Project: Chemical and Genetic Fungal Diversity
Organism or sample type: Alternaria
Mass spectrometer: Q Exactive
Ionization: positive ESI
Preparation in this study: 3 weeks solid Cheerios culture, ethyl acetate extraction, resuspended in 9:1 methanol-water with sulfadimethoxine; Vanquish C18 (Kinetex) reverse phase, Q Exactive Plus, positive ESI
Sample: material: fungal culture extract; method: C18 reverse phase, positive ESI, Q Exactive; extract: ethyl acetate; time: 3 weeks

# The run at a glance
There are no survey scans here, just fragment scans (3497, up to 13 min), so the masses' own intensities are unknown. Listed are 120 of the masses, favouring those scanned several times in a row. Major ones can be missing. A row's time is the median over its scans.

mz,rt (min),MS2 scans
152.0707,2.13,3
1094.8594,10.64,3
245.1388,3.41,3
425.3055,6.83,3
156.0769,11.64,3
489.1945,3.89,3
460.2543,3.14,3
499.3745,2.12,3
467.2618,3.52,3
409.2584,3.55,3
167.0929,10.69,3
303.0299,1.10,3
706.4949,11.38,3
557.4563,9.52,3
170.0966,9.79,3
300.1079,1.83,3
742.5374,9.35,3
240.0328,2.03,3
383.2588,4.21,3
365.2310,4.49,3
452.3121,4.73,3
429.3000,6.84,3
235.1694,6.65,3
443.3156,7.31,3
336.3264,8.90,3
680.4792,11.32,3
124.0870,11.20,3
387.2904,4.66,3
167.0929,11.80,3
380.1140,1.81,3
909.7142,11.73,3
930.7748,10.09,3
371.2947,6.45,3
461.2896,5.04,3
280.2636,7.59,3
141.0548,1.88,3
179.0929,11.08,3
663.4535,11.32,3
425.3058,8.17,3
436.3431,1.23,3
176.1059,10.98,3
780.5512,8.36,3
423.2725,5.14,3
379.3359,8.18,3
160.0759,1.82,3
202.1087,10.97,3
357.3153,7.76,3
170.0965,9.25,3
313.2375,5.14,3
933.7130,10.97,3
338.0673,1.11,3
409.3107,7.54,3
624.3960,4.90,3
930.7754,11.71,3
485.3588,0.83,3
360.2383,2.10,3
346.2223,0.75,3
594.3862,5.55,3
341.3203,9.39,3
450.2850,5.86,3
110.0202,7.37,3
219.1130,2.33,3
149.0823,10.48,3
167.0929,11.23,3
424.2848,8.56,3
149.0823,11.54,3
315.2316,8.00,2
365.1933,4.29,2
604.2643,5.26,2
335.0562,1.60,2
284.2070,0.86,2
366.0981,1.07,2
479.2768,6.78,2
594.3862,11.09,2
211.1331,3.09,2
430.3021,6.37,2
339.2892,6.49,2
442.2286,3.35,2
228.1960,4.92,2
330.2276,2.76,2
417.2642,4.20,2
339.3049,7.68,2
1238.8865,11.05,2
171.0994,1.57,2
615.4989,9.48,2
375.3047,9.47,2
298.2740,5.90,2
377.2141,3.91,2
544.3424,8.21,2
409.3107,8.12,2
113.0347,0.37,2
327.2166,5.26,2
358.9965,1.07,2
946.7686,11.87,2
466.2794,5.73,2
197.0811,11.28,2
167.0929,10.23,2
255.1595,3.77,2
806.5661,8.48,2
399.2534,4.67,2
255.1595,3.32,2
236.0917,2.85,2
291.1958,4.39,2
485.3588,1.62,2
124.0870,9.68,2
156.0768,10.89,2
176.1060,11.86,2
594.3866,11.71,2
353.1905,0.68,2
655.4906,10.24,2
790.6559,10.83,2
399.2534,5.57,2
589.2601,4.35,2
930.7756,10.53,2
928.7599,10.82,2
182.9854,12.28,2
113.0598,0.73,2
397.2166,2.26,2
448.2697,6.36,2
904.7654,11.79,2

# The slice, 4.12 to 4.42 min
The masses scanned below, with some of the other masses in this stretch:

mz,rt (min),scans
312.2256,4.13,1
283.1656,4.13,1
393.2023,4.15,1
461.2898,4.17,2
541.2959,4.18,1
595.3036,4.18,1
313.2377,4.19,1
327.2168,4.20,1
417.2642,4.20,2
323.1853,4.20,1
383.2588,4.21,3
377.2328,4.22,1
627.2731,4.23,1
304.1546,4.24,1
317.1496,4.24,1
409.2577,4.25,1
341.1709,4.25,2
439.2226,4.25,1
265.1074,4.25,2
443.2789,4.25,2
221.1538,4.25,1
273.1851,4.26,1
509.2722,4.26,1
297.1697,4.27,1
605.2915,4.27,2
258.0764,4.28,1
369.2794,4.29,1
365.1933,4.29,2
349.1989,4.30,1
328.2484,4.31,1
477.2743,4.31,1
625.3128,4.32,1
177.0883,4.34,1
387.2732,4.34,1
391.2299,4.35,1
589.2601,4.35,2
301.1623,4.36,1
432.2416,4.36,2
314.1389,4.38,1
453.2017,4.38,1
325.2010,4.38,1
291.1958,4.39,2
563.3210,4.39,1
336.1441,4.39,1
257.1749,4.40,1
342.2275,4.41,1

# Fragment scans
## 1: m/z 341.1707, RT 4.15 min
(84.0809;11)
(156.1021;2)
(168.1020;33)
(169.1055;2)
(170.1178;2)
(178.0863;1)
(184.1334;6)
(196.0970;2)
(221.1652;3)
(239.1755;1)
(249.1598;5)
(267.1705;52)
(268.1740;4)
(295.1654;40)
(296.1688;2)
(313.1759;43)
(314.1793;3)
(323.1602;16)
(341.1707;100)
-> Assigned product ions: 313.1759 C15H25N2O5+, 295.1654 C15H23N2O4+, 267.1705 C14H23N2O3+, 168.1020 C9H14NO2+. Ion C16H25N2O6+, likely [M+H]+ of C16H24N2O6; structure open.

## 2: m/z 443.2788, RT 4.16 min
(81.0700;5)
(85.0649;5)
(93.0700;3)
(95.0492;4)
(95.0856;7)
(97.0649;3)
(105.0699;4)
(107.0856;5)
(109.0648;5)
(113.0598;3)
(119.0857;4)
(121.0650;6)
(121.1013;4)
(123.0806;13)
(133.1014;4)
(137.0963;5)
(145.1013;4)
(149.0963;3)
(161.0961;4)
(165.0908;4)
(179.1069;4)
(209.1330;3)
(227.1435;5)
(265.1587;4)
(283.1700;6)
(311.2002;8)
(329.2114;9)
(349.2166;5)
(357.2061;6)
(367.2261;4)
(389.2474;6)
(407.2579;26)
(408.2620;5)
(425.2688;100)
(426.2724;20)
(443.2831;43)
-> Peaks explained: 425.2688 C27H37O4+, 407.2579 C27H35O3+. Composition C27H39O5+; not identified further.

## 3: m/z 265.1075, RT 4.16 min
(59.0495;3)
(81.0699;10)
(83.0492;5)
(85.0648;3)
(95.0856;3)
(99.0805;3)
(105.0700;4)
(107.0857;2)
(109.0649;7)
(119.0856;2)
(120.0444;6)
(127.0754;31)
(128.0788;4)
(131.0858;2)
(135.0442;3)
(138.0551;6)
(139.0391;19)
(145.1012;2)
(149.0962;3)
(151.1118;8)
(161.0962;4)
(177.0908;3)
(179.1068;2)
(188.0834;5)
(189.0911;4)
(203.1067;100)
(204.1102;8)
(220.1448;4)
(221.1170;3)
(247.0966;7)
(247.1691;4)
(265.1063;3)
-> Composition C14H17O5+; not identified further.

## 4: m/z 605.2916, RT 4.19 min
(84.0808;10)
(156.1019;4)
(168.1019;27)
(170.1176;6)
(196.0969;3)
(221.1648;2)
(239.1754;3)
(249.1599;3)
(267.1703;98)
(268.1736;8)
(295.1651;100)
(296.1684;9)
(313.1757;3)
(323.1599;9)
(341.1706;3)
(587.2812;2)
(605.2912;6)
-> By mass alone: 170.1176 C9H16NO2+, 84.0808 C5H10N+. No confident formula. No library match.

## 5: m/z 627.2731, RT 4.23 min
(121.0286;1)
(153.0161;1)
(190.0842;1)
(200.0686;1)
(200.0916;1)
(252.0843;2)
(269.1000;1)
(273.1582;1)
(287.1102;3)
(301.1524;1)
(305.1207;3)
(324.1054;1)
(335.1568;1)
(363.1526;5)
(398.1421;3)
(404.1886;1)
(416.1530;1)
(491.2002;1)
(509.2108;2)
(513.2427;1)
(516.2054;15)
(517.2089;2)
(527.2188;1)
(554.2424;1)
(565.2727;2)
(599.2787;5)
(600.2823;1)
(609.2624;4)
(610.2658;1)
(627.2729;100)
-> Losses from the precursor: H2O to 609.2624, CO to 599.2787. No confident formula. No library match.

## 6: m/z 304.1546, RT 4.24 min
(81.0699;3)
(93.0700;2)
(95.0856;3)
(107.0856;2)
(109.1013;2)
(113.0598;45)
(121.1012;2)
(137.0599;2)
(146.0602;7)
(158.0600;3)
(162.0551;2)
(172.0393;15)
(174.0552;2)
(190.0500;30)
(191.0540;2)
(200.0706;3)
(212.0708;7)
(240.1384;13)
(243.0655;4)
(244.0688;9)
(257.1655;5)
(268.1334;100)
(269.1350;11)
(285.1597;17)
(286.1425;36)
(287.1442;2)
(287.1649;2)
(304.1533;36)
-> Fragment formulas: 268.1334 C17H18NO2+, 240.1384 C16H18NO+, 190.0500 C10H8NO3+, 172.0393 C10H6NO2+, 146.0602 C9H8NO+, 113.0598 C6H9O2+. Composition C17H22NO4+; not identified further.

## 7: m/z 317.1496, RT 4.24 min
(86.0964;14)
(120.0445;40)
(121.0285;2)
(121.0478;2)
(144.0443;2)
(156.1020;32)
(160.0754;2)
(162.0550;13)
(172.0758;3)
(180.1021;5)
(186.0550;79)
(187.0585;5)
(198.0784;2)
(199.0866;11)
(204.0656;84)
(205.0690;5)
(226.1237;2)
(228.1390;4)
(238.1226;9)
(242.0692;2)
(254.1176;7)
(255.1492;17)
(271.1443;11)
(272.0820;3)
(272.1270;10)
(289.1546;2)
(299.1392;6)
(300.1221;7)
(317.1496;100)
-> Fragment formulas: 255.1492 C16H19N2O+, 204.0656 C11H10NO3+, 186.0550 C11H8NO2+, 156.1020 C8H14NO2+, 120.0445 C7H6NO+, 86.0964 C5H12N+. Ion C17H21N2O4+, likely [M+H]+ of C17H20N2O4; structure open.

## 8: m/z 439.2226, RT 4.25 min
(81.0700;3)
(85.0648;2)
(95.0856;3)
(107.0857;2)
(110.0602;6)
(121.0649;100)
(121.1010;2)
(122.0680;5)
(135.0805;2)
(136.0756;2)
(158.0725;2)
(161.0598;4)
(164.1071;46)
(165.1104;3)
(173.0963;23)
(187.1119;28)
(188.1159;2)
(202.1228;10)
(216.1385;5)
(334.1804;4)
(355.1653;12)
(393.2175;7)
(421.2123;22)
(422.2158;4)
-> Peaks explained: 187.1119 C13H15O+, 173.0963 C12H13O+, 164.1071 C10H14NO+, 121.0649 C8H9O+. Ion C25H31N2O5+, likely [M+H]+ of C25H30N2O5; structure open. Class: Carboxylic acids and derivatives.

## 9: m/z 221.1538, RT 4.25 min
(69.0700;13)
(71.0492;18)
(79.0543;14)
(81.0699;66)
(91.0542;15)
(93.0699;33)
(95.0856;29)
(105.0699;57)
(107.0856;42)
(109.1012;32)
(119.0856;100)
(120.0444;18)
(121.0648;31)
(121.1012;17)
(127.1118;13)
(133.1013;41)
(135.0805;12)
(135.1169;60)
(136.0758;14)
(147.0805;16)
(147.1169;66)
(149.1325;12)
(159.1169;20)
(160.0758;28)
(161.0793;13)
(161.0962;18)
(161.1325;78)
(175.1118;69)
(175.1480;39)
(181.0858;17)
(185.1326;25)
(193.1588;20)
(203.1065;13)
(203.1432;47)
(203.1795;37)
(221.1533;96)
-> Assigned product ions: 175.1118 C12H15O+, 161.1325 C12H17+, 119.0856 C9H11+. Composition C14H21O2+; not identified further.

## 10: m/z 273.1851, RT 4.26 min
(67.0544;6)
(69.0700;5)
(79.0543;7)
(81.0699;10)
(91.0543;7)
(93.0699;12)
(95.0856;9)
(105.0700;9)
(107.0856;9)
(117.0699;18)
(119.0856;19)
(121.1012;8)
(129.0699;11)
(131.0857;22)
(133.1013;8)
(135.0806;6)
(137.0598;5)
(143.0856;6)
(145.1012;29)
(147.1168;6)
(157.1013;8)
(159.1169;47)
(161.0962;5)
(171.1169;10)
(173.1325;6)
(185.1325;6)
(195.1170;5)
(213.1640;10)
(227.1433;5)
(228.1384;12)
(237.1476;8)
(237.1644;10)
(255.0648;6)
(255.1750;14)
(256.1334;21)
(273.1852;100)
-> Assigned ions: 255.1750 C18H23O+, 159.1169 C12H15+, 145.1012 C11H13+, 131.0857 C10H11+, 119.0856 C9H11+, 117.0699 C9H9+. Composition C18H25O2+; not identified further.

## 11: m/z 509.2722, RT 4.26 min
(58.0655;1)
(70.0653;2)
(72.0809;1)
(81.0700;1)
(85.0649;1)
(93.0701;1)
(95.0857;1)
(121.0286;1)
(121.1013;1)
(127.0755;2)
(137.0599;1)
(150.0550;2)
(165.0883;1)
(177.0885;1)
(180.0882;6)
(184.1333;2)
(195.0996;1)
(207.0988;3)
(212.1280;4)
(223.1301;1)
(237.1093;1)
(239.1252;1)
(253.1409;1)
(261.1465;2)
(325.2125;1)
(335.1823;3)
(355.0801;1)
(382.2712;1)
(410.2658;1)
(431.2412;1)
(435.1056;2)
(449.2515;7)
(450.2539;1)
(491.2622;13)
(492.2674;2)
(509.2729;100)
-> Losses from the precursor: H2O to 491.2622, C2H4O2 to 449.2515. By mass alone: 127.0755 C7H11O2+, 93.0701 C7H9+, 81.0700 C6H9+, 70.0653 C4H8N+, 58.0655 C3H8N+. No confident formula. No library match.

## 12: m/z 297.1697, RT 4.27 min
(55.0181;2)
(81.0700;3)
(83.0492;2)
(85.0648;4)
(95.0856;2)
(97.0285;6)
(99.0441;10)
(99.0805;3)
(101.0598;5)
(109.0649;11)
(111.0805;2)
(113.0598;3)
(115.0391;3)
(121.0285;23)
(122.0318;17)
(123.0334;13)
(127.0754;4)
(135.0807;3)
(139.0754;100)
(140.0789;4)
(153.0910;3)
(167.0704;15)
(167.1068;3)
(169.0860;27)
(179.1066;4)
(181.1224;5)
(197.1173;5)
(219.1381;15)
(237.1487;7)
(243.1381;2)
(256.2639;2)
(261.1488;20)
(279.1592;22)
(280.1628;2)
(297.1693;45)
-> Peaks explained: 279.1592 C16H23O4+, 261.1488 C16H21O3+, 169.0860 C9H13O3+, 167.0704 C9H11O3+, 139.0754 C8H11O2+, 121.0285 C7H5O2+. Composition C16H25O5+; not identified further.

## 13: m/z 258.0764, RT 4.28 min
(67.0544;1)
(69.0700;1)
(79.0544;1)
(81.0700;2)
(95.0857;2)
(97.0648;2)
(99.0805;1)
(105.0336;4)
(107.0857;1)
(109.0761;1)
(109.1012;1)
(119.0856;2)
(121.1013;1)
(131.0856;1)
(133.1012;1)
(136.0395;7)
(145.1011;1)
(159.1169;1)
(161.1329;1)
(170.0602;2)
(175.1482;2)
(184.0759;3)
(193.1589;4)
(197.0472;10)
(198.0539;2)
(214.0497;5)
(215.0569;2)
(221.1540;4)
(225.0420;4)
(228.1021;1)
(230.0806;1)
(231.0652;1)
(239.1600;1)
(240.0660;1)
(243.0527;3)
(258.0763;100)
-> Peaks explained: 214.0497 C12H8NO3+, 136.0395 C7H6NO2+. Ion C14H12NO4+, likely [M+H]+ of C14H11NO4; structure open.

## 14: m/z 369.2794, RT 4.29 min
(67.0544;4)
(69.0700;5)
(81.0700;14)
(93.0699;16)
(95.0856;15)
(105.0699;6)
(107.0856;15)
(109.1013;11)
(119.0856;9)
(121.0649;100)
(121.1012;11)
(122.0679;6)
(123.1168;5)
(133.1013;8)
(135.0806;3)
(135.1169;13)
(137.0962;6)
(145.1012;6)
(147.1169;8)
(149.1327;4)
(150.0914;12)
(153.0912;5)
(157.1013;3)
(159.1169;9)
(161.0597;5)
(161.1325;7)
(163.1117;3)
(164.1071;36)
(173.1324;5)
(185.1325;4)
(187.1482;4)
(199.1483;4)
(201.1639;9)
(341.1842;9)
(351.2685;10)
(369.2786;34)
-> Peaks explained: 121.0649 C8H9O+, 107.0856 C8H11+, 95.0856 C7H11+, 93.0699 C7H9+. Composition C25H37O2+; not identified further.

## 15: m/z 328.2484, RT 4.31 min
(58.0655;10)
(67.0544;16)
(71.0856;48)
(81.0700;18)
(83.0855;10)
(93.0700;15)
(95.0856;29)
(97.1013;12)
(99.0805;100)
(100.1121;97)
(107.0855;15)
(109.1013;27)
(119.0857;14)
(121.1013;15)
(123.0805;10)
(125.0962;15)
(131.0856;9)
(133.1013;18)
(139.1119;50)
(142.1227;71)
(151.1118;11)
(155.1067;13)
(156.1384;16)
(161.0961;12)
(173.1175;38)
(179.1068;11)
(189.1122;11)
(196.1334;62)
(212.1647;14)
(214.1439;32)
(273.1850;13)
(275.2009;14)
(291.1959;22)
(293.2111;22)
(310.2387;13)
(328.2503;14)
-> Fragment formulas: 100.1121 C6H14N+, 99.0805 C6H11O+. Composition C18H34NO4+; not identified further.

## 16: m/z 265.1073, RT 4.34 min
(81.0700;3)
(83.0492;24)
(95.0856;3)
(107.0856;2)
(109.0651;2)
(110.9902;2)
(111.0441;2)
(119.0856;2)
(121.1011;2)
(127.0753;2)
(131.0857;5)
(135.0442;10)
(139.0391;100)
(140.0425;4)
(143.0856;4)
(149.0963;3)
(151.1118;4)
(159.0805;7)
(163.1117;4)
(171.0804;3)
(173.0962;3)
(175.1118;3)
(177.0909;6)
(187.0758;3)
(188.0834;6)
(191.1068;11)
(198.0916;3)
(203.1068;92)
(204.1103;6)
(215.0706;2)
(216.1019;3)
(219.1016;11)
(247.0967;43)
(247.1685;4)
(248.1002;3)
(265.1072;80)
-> Assigned product ions: 247.0967 C14H15O4+, 203.1068 C13H15O2+, 139.0391 C7H7O3+. Composition C14H17O5+; not identified further.

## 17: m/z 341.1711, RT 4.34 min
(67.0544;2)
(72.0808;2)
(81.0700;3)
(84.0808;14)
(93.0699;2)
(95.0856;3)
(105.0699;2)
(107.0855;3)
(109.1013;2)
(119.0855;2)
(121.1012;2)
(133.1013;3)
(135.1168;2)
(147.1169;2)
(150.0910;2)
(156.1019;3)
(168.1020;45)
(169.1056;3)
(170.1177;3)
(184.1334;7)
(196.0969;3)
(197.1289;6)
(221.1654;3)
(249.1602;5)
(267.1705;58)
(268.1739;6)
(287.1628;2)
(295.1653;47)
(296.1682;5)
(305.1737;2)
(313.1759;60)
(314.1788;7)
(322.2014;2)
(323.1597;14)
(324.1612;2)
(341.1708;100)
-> Assigned product ions: 313.1759 C15H25N2O5+, 267.1705 C14H23N2O3+. Ion C16H25N2O6+, likely [M+H]+ of C16H24N2O6; structure open.

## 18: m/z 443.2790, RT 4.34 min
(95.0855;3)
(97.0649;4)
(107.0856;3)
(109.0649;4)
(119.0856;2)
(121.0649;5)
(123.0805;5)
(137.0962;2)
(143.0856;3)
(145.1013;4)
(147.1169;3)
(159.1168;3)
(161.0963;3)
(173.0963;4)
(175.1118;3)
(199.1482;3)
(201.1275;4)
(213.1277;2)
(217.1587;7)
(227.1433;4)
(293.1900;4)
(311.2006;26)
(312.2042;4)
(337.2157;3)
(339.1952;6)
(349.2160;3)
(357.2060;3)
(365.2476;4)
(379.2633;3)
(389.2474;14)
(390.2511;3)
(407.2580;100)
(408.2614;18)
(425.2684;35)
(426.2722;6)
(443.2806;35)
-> Fragment formulas: 425.2684 C27H37O4+, 407.2580 C27H35O3+, 389.2474 C27H33O2+, 311.2006 C21H27O2+. Ion C27H39O5+, likely [M+H]+ of C27H38O5; structure open.
Possible structures for C27H38O5 [M+H]+ (probability):
- CC1CCC2(OC1)OC1CC3C4CC=C5CC(=O)CCC5(C)C4CC(=O)C3(C)C1(O)C2C, p=0.14
- other, p=0.86

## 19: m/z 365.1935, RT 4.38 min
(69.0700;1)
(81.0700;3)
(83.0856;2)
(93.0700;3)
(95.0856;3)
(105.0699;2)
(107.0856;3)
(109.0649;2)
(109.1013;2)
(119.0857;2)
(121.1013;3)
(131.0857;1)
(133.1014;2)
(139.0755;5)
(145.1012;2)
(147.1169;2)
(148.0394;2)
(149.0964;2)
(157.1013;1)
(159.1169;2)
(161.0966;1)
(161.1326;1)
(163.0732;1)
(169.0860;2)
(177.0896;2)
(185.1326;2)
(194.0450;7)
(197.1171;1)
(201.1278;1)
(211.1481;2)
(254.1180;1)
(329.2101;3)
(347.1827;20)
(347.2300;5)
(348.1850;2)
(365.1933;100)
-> Losses from the precursor: H2O to 347.1827. Fragments: 347.1827 C18H28NaO5+, 139.0755 C8H11O2+, 95.0856 C7H11+. Ion formula probably C18H30NaO6+.

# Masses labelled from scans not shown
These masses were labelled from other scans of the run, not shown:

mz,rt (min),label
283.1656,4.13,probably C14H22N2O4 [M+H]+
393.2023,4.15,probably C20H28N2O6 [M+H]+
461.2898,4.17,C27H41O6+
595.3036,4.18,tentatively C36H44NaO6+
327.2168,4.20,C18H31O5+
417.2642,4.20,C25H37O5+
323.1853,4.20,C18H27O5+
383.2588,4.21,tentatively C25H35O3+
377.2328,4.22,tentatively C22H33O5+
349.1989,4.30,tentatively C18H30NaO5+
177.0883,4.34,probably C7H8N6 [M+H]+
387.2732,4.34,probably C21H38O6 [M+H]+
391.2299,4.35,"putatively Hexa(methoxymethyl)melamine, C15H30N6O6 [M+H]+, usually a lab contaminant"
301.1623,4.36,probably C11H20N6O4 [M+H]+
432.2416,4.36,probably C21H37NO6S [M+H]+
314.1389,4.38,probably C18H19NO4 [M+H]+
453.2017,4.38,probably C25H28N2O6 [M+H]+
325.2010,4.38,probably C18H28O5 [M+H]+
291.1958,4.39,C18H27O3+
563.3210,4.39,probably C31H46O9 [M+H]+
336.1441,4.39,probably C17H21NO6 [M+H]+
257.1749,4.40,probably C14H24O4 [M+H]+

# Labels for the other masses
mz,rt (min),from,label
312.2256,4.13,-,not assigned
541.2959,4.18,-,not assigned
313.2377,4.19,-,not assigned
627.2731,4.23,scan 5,not assigned
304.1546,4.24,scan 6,C17H22NO4+
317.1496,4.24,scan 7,probably C17H20N2O4 [M+H]+
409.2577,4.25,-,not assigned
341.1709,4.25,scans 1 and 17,probably C16H24N2O6 [M+H]+
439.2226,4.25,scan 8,probably C25H30N2O5 [M+H]+
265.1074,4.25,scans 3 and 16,C14H17O5+
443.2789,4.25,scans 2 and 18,probably C27H38O5 [M+H]+
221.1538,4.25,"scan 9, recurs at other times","C14H21O2+ (perhaps background, or a peak's tail)"
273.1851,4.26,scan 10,C18H25O2+
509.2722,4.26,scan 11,not assigned
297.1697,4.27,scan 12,C16H25O5+
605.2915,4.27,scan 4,not assigned
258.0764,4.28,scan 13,probably C14H11NO4 [M+H]+
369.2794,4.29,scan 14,C25H37O2+
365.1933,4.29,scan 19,tentatively C18H30NaO6+
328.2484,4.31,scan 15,C18H34NO4+
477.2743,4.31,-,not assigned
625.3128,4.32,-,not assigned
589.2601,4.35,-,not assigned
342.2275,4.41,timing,probably [M+NH4]+ of the molecule that gives 325.2010 (C18H28O5)

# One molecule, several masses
- At 4.38 min, 2 masses probably come from one molecule, C18H28O5: 325.2010 [M+H]+ and 342.2275 [M+NH4]+.